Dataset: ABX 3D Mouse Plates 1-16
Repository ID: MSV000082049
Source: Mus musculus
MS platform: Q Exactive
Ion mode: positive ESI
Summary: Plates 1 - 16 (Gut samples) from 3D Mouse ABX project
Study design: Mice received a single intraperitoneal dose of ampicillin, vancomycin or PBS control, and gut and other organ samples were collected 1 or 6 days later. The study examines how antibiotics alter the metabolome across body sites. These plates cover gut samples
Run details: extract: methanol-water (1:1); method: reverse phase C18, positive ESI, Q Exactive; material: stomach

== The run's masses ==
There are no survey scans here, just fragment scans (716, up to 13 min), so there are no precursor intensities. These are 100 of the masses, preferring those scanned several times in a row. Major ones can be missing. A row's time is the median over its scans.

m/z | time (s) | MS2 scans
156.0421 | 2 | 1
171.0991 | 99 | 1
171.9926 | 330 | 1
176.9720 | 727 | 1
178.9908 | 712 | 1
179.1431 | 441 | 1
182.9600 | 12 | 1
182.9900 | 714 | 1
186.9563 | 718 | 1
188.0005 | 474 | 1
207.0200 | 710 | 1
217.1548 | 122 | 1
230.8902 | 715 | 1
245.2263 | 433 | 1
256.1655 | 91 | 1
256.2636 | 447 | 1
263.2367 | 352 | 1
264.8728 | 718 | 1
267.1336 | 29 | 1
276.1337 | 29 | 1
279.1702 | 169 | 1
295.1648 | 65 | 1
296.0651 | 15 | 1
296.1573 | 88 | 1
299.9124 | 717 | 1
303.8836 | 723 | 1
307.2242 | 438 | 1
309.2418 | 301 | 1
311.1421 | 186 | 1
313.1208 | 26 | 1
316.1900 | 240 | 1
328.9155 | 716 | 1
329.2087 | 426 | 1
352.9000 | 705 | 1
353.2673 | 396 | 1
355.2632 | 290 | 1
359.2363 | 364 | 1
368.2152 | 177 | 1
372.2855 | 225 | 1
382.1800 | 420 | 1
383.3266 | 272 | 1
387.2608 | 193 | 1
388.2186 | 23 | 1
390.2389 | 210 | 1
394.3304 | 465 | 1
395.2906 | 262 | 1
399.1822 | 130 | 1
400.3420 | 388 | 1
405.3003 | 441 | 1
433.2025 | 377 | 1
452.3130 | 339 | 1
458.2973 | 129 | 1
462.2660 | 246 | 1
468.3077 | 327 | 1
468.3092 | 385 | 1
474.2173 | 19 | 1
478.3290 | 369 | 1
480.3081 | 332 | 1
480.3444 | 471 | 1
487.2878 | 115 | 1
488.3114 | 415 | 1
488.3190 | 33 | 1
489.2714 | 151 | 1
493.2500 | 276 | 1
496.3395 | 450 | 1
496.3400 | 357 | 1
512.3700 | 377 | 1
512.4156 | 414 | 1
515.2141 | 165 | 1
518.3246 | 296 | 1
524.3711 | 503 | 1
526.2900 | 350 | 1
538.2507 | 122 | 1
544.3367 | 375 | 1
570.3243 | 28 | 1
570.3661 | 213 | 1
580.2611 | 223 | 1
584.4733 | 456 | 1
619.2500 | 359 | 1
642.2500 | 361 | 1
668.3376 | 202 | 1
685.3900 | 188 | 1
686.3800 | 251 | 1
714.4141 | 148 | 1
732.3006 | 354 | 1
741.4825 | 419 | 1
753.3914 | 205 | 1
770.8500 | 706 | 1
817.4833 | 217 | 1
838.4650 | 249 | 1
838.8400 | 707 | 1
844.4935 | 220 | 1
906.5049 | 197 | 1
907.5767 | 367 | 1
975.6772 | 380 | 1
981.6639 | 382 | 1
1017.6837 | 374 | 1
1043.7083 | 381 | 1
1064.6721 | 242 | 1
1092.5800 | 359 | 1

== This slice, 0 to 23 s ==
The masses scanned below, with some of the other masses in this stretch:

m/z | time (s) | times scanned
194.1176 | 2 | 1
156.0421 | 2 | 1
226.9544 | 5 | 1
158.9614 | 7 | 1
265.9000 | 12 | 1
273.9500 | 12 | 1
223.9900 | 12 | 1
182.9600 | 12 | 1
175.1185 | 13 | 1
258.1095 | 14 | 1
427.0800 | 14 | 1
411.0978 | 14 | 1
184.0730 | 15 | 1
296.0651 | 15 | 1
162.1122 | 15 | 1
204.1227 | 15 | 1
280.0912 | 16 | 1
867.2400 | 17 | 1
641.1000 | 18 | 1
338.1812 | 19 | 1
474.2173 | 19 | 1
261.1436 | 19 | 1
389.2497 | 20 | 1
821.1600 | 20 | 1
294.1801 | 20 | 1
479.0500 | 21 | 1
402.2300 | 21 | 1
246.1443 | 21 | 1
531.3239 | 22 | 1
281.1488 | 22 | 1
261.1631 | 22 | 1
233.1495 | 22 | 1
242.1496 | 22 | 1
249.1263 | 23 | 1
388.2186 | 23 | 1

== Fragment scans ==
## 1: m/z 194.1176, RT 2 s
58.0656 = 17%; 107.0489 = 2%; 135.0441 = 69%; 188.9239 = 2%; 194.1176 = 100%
Tentatively (4-carboxyphenyl)methyl-trimethylazanium, C[N+](C)(C)Cc1ccc(C(=O)O)cc1 (C11H16NO2, [M]+). (p = 0.58).
Peaks: 58.0656: C3H8N+; 135.0441: C8H7O2+ (C3H9N lost); 194.1176: precursor
Chance of each structure for C11H16NO2 [M]+: (4-carboxyphenyl)methyl-trimethylazanium, C[N+](C)(C)Cc1ccc(C(=O)O)cc1 58%; (3-carboxyphenyl)methyl-trimethylazanium, C[N+](C)(C)Cc1cccc(C(=O)O)c1 6%; none of these 36%

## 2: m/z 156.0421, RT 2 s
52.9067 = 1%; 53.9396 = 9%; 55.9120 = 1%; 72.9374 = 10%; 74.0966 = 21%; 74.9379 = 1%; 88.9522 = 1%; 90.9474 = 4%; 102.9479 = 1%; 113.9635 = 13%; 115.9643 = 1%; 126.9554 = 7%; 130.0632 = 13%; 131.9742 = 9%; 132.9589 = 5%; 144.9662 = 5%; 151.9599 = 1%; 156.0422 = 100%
Likely inorganic or metal-containing ion. This scan alone may not settle the call. (p = 0.78)

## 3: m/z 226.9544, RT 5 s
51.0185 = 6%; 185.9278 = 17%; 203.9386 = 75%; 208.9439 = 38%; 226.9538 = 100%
Likely salt cluster ion. (p = 0.80)

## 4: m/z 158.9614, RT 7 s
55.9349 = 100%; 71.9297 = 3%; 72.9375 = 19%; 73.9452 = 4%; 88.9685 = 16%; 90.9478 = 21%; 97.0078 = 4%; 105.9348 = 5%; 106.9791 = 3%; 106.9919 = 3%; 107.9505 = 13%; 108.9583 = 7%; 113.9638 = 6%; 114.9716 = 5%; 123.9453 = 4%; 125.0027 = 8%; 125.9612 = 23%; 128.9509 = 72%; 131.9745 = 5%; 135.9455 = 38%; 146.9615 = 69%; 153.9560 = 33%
Likely salt cluster ion. (p = 0.80)

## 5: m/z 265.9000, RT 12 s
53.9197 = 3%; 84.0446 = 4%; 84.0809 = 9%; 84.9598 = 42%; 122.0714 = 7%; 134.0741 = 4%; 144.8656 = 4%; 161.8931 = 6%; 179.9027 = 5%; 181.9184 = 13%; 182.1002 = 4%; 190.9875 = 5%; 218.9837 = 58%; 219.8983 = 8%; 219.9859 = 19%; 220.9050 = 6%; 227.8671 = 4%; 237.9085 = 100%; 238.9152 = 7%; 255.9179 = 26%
Likely inorganic or metal-containing ion. (p = 0.80)

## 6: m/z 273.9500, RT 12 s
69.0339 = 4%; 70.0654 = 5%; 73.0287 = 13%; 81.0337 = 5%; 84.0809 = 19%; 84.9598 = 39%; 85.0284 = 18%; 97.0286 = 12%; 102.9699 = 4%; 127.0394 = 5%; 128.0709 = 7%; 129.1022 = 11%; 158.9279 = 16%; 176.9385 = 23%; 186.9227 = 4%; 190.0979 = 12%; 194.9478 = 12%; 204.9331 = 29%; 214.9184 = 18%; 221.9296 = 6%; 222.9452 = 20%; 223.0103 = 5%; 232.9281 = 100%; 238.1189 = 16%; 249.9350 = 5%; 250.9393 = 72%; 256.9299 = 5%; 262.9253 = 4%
Likely inorganic or metal-containing ion. (p = 0.80)

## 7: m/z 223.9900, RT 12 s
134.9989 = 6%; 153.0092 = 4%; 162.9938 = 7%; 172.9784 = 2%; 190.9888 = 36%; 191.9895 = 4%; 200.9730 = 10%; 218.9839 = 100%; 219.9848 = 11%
Likely metal adduct ion. (p = 0.58)

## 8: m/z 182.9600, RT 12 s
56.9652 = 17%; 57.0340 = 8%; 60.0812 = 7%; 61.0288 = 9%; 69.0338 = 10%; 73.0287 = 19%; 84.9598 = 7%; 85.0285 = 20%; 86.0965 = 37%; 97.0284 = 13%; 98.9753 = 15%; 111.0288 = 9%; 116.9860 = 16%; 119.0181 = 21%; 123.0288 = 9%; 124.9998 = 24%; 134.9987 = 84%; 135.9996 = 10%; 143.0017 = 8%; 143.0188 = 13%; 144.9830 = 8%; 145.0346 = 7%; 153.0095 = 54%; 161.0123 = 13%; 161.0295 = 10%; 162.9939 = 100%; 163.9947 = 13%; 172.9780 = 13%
Formula: undetermined. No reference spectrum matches.

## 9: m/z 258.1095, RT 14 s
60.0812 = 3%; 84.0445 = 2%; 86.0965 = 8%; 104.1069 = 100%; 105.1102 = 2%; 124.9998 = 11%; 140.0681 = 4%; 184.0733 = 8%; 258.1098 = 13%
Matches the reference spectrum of Glycero-3-phosphocholine. Formula C8H20NO6P, ion [M+H]+, structure C[N+](C)(C)CCOP(=O)([O-])OCC(O)CO.
Peaks: 60.0812: C3H10N+; 86.0965: C5H12N+; 104.1069: C5H14NO+; 124.9998: C2H6O4P+; 184.0733: C5H15NO4P+ (C3H6O2 lost); 258.1098: precursor

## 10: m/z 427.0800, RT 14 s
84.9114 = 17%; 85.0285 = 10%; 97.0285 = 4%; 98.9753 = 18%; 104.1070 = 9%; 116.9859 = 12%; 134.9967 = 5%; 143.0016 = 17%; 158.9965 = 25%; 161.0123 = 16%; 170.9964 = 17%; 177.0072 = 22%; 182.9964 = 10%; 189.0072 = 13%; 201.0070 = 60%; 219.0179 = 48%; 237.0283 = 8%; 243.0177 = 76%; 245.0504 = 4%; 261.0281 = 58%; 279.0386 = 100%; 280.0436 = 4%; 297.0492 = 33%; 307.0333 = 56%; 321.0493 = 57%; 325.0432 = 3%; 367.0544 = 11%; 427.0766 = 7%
By mass alone: 104.1070 C5H14NO+, 85.0285 C4H5O2+. Formula: undetermined. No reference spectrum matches.

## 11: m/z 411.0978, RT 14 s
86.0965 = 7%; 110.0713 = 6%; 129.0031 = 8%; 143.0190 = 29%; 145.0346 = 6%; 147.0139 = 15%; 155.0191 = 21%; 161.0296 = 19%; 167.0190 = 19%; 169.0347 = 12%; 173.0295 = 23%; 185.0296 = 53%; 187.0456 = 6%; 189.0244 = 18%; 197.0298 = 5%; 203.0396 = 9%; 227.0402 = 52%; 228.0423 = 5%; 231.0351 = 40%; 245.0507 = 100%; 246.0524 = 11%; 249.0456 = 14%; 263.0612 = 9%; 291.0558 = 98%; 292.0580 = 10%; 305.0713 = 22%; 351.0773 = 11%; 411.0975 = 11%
Precursor loses C2H4O2 to 351.0773, C6H10O5 to 249.0456, C6H12O6 to 231.0351. By mass alone: 110.0713 C5H8N3+, 86.0965 C5H12N+. Formula: undetermined. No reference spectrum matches.

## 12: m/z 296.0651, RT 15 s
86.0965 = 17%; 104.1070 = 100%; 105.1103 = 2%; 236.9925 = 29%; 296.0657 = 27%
Elutes with scan 9, and together they fit one molecule, C8H20NO6P, as [M+H]+ there and [M+K]+ here. [M+K]+ of C8H20NO6P, probably Glycero-3-phosphocholine, C[N+](C)(C)CCOP(=O)([O-])OCC(O)CO. (p = 0.87).
Peaks: 86.0965: C5H12N+; 104.1070: C5H14NO+ choline; 236.9925: C5H11KO6P+ (C3H9N lost); 296.0657: precursor
Chance of each structure for C8H20NO6P [M+K]+: Glycero-3-phosphocholine, C[N+](C)(C)CCOP(=O)([O-])OCC(O)CO 87%; none of these 13%

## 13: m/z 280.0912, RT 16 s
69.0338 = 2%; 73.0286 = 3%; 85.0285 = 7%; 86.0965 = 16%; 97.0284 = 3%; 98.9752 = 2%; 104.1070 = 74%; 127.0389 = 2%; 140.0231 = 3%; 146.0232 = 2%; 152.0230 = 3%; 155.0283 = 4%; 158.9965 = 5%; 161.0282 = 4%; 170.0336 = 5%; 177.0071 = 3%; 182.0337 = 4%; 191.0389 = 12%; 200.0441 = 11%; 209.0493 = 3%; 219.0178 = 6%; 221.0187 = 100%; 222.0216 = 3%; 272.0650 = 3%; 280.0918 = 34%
Appears at about the same time as scan 9, and the two masses fit one molecule, C8H20NO6P, as [M+H]+ there and [M+Na]+ here. [M+Na]+ of C8H20NO6P, probably Glycero-3-phosphocholine, C[N+](C)(C)CCOP(=O)([O-])OCC(O)CO. (p = 0.77).
Peaks: 85.0285: C4H5O2+; 86.0965: C5H12N+; 104.1070: C5H14NO+ choline; 221.0187: C5H11NaO6P+ (C3H9N lost); 280.0918: precursor
Chance of each structure for C8H20NO6P [M+Na]+: Glycero-3-phosphocholine, C[N+](C)(C)CCOP(=O)([O-])OCC(O)CO 77%; beta-glycerylphosphocholine, C[N+](C)(C)CCOP(=O)([O-])OC(CO)CO 6%; none of these 17%

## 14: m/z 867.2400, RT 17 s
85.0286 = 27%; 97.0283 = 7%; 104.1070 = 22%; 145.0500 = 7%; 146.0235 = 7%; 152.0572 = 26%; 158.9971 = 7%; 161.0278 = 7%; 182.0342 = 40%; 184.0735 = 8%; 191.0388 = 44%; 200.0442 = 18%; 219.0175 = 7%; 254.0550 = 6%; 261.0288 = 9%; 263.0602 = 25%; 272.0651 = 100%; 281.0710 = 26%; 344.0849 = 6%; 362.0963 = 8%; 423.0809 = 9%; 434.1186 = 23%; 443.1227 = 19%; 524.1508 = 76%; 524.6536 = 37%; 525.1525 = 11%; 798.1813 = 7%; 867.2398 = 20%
By mass alone: 104.1070 C5H14NO+, 97.0283 C5H5O2+, 85.0286 C4H5O2+. Possible markers: 104.1070 (choline). Formula: undetermined. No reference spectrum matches.

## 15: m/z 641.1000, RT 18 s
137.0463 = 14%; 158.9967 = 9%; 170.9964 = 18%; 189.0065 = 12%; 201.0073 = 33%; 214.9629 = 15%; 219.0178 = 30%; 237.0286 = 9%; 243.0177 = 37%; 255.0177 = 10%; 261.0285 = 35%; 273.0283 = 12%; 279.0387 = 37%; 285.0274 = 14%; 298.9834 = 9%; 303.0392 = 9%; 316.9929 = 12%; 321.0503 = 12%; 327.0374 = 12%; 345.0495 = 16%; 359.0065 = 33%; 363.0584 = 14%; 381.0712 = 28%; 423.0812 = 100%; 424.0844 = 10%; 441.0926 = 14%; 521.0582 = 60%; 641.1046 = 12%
Formula: undetermined. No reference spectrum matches.

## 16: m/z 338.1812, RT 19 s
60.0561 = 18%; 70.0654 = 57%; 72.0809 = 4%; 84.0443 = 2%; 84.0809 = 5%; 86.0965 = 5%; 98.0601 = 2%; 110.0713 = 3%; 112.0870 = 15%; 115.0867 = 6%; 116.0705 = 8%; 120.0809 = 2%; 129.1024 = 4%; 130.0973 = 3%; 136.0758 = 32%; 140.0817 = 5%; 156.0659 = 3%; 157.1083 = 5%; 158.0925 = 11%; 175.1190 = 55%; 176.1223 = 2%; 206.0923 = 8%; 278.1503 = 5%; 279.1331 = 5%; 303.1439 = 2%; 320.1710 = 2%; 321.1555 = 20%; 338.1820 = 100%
[M+H]+ of C15H23N5O4; probably Kyotorphin, N=C(N)NCCCC(NC(=O)C(N)Cc1ccc(O)cc1)C(=O)O or a near isomer. (p = 0.80). Likely class: Carboxylic acids and derivatives.
Peaks: 70.0654: C4H8N+; 72.0809: C4H10N+; 84.0809: C5H10N+; 86.0965: C5H12N+; 110.0713: C5H8N3+; 112.0870: C5H10N3+; 115.0867: C5H11N2O+; 116.0705: C5H10NO2+; 120.0809: C8H10N+; 129.1024: C6H13N2O+; 130.0973: C5H12N3O+; 136.0758: C8H10NO+; 140.0817: C6H10N3O+; 156.0659: C7H10NO3+; 157.1083: C6H13N4O+; 158.0925: C6H12N3O2+; 175.1190: C6H15N4O2+; 206.0923: C10H12N3O2+; 278.1503: C14H20N3O3+ (CH4N2O lost); 321.1555: C15H21N4O4+ (NH3 lost); 338.1820: precursor

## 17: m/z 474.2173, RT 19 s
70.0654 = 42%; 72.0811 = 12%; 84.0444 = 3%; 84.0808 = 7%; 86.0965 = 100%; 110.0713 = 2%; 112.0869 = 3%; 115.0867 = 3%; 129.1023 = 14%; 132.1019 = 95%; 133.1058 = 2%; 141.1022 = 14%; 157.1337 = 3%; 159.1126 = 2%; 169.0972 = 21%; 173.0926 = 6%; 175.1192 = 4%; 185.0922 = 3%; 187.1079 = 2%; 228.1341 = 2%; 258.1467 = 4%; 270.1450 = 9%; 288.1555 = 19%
By mass alone: 173.0926 C7H13N2O3+, 169.0972 C8H13N2O2+, 141.1022 C7H13N2O+, 132.1019 C6H14NO2+, 129.1023 C6H13N2O+, 86.0965 C5H12N+, 84.0808 C5H10N+, 72.0811 C4H10N+, 70.0654 C4H8N+. Possible markers: 86.0965 (leucine or isoleucine immonium), 70.0654 (proline immonium). Formula: undetermined. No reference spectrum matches.

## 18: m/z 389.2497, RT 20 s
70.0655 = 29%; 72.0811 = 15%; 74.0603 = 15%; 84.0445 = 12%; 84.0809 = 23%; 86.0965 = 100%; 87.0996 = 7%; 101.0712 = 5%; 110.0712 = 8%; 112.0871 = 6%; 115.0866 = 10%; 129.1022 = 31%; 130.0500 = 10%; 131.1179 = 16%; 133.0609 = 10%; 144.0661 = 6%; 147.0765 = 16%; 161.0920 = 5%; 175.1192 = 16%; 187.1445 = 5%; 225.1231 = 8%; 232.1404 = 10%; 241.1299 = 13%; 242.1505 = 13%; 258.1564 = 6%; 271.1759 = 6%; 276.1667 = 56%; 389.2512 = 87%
Ion formula probably C16H33N6O5+. (p = 0.62).
Peaks: 70.0655: C4H8N+; 72.0811: C4H10N+; 74.0603: C3H8NO+; 84.0445: C4H6NO+; 84.0809: C5H10N+; 86.0965: C5H12N+; 101.0712: C4H9N2O+; 110.0712: C5H8N3+; 112.0871: C5H10N3+; 115.0866: C5H11N2O+; 129.1022: C6H13N2O+; 130.0500: C5H8NO3+; 131.1179: C6H15N2O+; 133.0609: C4H9N2O3+; 144.0661: C6H10NO3+; 147.0765: C5H11N2O3+; 161.0920: C6H13N2O3+; 175.1192: C6H15N4O2+; 187.1445: C9H19N2O2+; 225.1231: C11H17N2O3+; 232.1404: C8H18N5O3+; 241.1299: C10H17N4O3+; 242.1505: C11H20N3O3+; 258.1564: C10H20N5O3+; 271.1759: C12H23N4O3+; 276.1667: C10H22N5O4+; 389.2512: precursor

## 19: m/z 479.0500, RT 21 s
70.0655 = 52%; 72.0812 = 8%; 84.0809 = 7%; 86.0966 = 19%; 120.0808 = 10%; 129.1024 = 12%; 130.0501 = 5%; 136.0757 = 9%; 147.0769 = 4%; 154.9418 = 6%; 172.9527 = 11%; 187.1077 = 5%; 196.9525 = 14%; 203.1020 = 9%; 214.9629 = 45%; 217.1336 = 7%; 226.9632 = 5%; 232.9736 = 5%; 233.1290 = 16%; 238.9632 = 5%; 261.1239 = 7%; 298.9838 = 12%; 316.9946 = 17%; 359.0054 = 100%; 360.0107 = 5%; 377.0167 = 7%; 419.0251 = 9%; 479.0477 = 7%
Likely inorganic or metal-containing ion. This scan alone may not settle the call. (p = 0.78)

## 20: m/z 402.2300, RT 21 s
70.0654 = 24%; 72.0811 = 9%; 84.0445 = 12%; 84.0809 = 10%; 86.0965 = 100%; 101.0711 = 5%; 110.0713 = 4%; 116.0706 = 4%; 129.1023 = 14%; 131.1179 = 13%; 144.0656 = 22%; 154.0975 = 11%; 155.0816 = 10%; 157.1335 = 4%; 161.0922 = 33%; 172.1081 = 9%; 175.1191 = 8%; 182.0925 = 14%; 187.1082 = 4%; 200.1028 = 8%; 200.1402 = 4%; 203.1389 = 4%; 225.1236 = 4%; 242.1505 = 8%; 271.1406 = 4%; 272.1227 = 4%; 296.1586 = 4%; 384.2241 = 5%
By mass alone: 172.1081 C7H14N3O2+, 161.0922 C6H13N2O3+, 155.0816 C7H11N2O2+, 154.0975 C7H12N3O+, 144.0656 C6H10NO3+, 131.1179 C6H15N2O+, 129.1023 C6H13N2O+, 101.0711 C4H9N2O+, 86.0965 C5H12N+, 84.0809 C5H10N+, 84.0445 C4H6NO+, 72.0811 C4H10N+, 70.0654 C4H8N+. Possible markers: 86.0965 (leucine or isoleucine immonium), 70.0654 (proline immonium). Formula: undetermined. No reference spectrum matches.

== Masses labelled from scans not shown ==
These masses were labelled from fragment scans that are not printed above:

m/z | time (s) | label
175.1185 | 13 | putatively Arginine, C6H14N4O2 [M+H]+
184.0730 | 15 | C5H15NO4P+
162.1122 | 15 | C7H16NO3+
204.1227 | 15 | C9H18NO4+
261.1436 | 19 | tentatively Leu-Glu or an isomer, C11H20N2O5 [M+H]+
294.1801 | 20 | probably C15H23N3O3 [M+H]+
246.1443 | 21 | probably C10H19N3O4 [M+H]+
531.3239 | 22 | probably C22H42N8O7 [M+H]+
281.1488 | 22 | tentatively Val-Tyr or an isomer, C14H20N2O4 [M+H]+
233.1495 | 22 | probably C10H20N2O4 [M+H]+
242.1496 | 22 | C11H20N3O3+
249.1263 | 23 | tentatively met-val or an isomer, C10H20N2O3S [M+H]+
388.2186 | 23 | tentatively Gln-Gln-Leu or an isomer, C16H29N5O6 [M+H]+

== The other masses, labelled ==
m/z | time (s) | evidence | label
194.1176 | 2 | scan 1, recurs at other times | tentatively (4-carboxyphenyl)methyl-trimethylazanium, C11H16NO2 [M]+, usually a lab contaminant (perhaps background, or a peak's tail)
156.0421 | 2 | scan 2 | probably an inorganic or metal-containing ion
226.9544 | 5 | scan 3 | probably a salt cluster ion
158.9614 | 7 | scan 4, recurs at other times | probably a salt cluster ion (perhaps background, or a peak's tail)
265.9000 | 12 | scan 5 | probably an inorganic or metal-containing ion
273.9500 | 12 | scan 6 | probably an inorganic or metal-containing ion
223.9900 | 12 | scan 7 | probably a metal adduct ion
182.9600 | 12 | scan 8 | unknown
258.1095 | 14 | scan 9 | putatively Glycero-3-phosphocholine, C8H20NO6P [M+H]+
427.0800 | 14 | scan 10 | unknown
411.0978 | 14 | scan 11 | unknown
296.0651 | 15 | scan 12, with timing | probably [M+K]+ of the molecule that gives 258.1095 (putatively Glycero-3-phosphocholine)
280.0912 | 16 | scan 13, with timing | probably [M+Na]+ of the molecule that gives 258.1095 (putatively Glycero-3-phosphocholine)
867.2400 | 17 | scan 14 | unknown
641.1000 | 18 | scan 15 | unknown
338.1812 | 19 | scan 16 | likely Kyotorphin or an isomer, C15H23N5O4 [M+H]+
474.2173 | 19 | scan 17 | unknown
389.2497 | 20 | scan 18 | tentatively C16H33N6O5+
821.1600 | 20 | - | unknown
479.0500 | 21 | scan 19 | probably an inorganic or metal-containing ion
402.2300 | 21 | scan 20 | unknown
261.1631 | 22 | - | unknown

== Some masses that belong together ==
- At 14 s, 3 masses probably come from one molecule, putatively Glycero-3-phosphocholine (C8H20NO6P): 258.1095 [M+H]+, 280.0912 [M+Na]+ and 296.0651 [M+K]+.